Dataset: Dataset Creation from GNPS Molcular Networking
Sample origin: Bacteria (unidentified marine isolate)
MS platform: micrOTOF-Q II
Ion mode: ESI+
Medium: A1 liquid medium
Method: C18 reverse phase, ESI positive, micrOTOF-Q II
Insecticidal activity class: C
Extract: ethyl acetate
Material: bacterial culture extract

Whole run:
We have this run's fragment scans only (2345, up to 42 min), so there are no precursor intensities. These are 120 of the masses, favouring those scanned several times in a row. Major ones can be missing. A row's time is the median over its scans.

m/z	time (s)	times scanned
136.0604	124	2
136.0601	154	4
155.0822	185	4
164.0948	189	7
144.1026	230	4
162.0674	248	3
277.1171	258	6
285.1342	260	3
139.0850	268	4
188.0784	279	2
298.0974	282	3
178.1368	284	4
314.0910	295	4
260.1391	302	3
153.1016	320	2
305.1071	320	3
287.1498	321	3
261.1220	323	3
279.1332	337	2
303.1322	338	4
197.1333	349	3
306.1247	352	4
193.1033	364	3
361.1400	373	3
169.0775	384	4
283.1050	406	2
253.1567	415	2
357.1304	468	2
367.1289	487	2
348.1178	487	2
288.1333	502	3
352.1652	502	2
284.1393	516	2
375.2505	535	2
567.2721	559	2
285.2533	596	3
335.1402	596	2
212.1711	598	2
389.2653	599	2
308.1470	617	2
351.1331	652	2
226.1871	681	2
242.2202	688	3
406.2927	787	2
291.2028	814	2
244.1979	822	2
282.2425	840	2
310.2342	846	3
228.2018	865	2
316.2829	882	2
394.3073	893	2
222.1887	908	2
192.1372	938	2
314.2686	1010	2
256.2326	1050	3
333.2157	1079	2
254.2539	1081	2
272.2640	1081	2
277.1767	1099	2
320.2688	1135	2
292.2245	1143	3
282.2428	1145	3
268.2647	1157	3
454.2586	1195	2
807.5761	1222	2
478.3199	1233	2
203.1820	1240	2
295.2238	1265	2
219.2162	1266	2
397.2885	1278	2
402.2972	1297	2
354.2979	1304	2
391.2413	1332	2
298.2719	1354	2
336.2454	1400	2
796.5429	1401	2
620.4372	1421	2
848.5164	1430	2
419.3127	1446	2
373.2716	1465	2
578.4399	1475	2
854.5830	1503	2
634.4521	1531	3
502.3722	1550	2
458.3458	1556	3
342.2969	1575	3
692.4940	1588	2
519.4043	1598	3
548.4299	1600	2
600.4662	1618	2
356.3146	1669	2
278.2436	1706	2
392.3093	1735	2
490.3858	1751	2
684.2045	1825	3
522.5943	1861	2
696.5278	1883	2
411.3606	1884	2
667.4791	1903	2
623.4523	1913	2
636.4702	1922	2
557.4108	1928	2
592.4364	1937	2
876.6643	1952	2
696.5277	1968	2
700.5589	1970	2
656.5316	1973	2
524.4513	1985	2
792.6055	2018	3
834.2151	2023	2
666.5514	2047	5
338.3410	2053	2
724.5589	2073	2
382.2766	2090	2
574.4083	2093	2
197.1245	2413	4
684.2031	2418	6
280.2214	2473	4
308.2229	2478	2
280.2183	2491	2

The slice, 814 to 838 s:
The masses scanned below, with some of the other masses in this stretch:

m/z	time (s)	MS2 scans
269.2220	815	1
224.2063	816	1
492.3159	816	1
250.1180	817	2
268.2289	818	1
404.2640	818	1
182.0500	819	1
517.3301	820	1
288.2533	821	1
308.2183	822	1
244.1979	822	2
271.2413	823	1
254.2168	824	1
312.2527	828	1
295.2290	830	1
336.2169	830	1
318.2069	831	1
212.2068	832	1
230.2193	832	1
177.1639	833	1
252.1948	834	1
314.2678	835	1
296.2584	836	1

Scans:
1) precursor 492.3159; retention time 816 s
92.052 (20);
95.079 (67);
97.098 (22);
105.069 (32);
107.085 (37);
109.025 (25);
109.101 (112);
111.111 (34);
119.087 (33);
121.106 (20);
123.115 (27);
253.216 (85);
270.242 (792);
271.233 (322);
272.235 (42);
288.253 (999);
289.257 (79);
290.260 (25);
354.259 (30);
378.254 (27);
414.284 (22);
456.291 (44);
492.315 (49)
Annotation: Small ions: 109.101 C8H13+. Candidate ion formulas, none certain: C28H46NO4S+ 0.27.

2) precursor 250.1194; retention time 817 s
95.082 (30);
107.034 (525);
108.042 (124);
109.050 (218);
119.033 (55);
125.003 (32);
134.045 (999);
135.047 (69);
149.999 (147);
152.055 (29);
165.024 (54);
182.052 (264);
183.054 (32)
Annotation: Candidate ion formulas, none certain: C12H16N3O3+ 0.39.

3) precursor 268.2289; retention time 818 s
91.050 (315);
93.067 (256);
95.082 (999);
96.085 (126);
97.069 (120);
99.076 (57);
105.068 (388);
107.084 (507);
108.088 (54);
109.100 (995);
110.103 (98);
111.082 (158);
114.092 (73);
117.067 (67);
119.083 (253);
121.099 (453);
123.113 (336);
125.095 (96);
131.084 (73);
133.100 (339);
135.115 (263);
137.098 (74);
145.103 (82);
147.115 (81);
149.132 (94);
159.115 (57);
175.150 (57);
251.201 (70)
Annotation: Tentative composition C16H30NO2+. Estimated probability 0.77.
Peak assignments:
- m/z 105.068 C8H9+
- m/z 107.084 C8H11+
- m/z 109.100 C8H13+
- m/z 114.092 C6H12NO+
- m/z 119.083 C9H11+
- m/z 121.099 C9H13+
- m/z 125.095 C8H13O+
- m/z 131.084 C10H11+
- m/z 133.100 C10H13+
- m/z 135.115 C10H15+
- m/z 147.115 C11H15+
- m/z 149.132 C11H17+
- m/z 251.201 C16H27O2+

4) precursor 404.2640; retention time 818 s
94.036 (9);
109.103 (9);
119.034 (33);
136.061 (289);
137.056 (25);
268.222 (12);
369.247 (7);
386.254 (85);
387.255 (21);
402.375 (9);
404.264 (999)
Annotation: Mass differences fit H2O to 386.254. Candidate ion formulas, none certain: C18H39NNaO7+ 0.11.

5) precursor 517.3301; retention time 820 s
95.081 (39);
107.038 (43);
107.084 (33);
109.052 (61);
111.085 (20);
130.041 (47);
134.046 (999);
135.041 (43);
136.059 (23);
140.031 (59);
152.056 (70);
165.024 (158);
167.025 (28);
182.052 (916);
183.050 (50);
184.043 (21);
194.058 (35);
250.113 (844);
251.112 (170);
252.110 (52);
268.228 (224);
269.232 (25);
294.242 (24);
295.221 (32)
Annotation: Candidate ion formulas, none certain: C26H49N2O6S+ 0.17.

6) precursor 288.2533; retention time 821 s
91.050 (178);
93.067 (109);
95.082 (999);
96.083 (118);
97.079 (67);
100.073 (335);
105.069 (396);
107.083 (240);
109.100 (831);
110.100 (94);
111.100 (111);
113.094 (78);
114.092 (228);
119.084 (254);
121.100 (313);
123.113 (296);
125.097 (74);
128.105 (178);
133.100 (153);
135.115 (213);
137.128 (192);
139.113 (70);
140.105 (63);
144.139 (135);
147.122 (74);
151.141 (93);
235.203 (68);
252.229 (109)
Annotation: C16H34NO3+; most likely C16H33NO3 as [M+H]+. No structure assigned. Estimated probability 0.78.
Peak assignments:
- m/z 105.069 C8H9+
- m/z 109.100 C8H13+
- m/z 113.094 C7H13O+
- m/z 114.092 C6H12NO+
- m/z 119.084 C9H11+
- m/z 121.100 C9H13+
- m/z 125.097 C8H13O+
- m/z 128.105 C7H14NO+
- m/z 133.100 C10H13+
- m/z 135.115 C10H15+
- m/z 139.113 C9H15O+
- m/z 140.105 C8H14NO+
- m/z 144.139 C8H18NO+
- m/z 235.203 C16H27O+
- m/z 252.229 C16H30NO+

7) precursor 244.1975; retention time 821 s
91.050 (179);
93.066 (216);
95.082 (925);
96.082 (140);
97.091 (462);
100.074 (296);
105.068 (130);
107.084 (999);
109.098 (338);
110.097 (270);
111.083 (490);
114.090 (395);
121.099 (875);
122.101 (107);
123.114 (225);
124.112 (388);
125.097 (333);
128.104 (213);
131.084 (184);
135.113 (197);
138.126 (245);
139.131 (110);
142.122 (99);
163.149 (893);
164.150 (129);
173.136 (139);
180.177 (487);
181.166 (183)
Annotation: Unassigned.

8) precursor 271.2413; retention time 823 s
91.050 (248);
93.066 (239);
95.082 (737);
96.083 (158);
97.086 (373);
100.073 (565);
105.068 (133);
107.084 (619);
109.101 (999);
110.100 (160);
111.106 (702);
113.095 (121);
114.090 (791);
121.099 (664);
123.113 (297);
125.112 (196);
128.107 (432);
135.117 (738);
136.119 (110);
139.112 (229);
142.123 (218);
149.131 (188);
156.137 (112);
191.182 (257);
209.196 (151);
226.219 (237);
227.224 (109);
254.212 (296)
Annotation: Mass differences fit NH3 to 254.212, CH3NO to 226.219. Candidate ion formulas, none certain: C15H31N2O2+ 0.45.

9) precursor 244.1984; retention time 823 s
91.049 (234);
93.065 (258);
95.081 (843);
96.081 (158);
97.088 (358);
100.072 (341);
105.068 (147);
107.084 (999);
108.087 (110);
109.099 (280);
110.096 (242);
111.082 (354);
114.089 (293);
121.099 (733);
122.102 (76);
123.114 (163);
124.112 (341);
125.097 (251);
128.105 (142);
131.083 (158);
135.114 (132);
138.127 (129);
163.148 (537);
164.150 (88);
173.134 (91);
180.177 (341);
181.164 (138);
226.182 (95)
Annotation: No annotation.

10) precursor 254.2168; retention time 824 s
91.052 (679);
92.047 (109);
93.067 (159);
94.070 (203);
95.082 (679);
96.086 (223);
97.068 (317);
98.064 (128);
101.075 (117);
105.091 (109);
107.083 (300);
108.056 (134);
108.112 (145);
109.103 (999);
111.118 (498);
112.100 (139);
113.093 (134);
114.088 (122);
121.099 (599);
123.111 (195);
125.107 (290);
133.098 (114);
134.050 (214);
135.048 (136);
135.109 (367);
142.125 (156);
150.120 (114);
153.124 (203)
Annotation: No confident match or formula.

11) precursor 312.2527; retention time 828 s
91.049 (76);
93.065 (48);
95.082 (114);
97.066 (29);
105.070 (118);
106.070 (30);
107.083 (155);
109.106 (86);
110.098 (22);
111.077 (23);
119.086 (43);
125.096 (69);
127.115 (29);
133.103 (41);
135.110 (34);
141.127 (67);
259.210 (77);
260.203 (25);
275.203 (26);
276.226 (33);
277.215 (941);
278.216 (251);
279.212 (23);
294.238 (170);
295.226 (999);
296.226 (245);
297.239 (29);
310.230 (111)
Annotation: The ion is C18H34NO3+. Estimated probability 1.00.
Peak assignments:
- m/z 105.070 C8H9+
- m/z 119.086 C9H11+
- m/z 125.096 C8H13O+
- m/z 141.127 C9H17O+
- m/z 277.215 C18H29O2+
- m/z 294.238 C18H32NO2+
- m/z 295.226 C18H31O3+

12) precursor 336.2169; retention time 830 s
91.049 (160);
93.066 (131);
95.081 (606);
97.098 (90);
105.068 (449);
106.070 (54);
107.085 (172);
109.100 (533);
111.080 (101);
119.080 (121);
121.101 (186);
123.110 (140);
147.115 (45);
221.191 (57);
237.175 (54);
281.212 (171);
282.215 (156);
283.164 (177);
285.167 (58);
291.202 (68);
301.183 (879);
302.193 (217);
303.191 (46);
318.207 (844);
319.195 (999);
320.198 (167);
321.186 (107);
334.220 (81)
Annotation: Tentative composition C19H30NO4+.

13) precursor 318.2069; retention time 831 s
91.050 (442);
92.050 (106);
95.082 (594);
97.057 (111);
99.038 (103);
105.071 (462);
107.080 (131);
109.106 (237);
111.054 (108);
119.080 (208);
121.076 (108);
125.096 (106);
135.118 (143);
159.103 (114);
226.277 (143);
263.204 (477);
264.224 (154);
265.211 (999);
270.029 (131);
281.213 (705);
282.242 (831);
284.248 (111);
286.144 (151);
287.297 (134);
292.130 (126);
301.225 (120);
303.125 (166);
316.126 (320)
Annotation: Tentative composition C19H28NO3+. This ion alone may not settle the call. Some main peaks are unassigned, so the spectrum may be mixed.

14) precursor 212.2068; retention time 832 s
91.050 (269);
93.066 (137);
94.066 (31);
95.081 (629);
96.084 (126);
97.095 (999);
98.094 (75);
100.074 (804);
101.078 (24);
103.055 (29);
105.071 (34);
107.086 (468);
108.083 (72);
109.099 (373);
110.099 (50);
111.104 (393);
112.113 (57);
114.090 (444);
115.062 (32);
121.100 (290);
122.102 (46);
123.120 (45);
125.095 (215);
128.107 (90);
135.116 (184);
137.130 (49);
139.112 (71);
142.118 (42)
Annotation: Unassigned.

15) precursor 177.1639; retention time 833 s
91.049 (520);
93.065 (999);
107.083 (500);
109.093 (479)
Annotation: Tentative composition C13H21+. Some main peaks are unassigned, so the spectrum may be mixed.

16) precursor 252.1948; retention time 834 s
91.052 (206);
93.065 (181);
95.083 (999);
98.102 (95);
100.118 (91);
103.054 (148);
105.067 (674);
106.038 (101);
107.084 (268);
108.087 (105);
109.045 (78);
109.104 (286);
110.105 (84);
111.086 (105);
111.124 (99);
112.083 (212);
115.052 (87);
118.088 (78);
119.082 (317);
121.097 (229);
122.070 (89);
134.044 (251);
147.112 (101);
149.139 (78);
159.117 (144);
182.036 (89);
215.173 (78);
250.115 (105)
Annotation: Tentative composition C15H26NO2+. Some main peaks are unassigned, so the spectrum may be mixed.

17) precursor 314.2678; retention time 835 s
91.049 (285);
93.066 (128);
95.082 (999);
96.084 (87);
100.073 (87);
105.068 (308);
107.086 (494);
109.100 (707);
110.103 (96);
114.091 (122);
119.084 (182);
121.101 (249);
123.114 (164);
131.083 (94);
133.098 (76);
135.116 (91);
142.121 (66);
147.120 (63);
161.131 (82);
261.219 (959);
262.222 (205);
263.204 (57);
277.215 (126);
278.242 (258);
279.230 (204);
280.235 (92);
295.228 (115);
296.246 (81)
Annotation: Tentative composition C18H36NO3+. Estimated probability 0.82.
Peak assignments:
- m/z 105.068 C8H9+
- m/z 107.086 C8H11+
- m/z 109.100 C8H13+
- m/z 119.084 C9H11+
- m/z 121.101 C9H13+
- m/z 135.116 C10H15+
- m/z 161.131 C12H17+
- m/z 261.219 C18H29O+
- m/z 279.230 C18H31O2+

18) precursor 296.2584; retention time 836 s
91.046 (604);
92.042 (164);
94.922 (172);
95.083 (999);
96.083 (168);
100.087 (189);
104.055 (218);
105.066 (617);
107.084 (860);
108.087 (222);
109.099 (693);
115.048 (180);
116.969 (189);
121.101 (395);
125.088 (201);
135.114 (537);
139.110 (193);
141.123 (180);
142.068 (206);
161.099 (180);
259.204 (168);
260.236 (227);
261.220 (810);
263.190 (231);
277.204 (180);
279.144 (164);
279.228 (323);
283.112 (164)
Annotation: Tentative composition C18H34NO2+. Some main peaks are unassigned, so the spectrum may be mixed.

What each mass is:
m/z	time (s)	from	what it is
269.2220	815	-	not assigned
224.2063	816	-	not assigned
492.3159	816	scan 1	not assigned
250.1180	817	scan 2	not assigned
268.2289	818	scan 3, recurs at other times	tentatively C16H30NO2+ (perhaps background, or a peak's tail)
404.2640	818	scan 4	not assigned
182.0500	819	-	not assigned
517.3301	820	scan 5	not assigned
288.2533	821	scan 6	probably C16H33NO3 [M+H]+
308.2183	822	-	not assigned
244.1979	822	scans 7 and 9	not assigned
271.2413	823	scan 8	not assigned
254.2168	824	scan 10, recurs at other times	not assigned (perhaps background, or a peak's tail)
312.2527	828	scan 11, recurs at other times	C18H34NO3+ (perhaps background, or a peak's tail)
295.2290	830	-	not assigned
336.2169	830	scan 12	tentatively C19H30NO4+
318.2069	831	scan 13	tentatively C19H28NO3+ (the spectrum may be mixed)
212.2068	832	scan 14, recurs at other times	not assigned (perhaps background, or a peak's tail)
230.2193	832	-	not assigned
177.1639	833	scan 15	tentatively C13H21+ (the spectrum may be mixed)
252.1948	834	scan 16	tentatively C15H26NO2+ (the spectrum may be mixed)
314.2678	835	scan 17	tentatively C18H36NO3+
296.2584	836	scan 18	tentatively C18H34NO2+ (the spectrum may be mixed)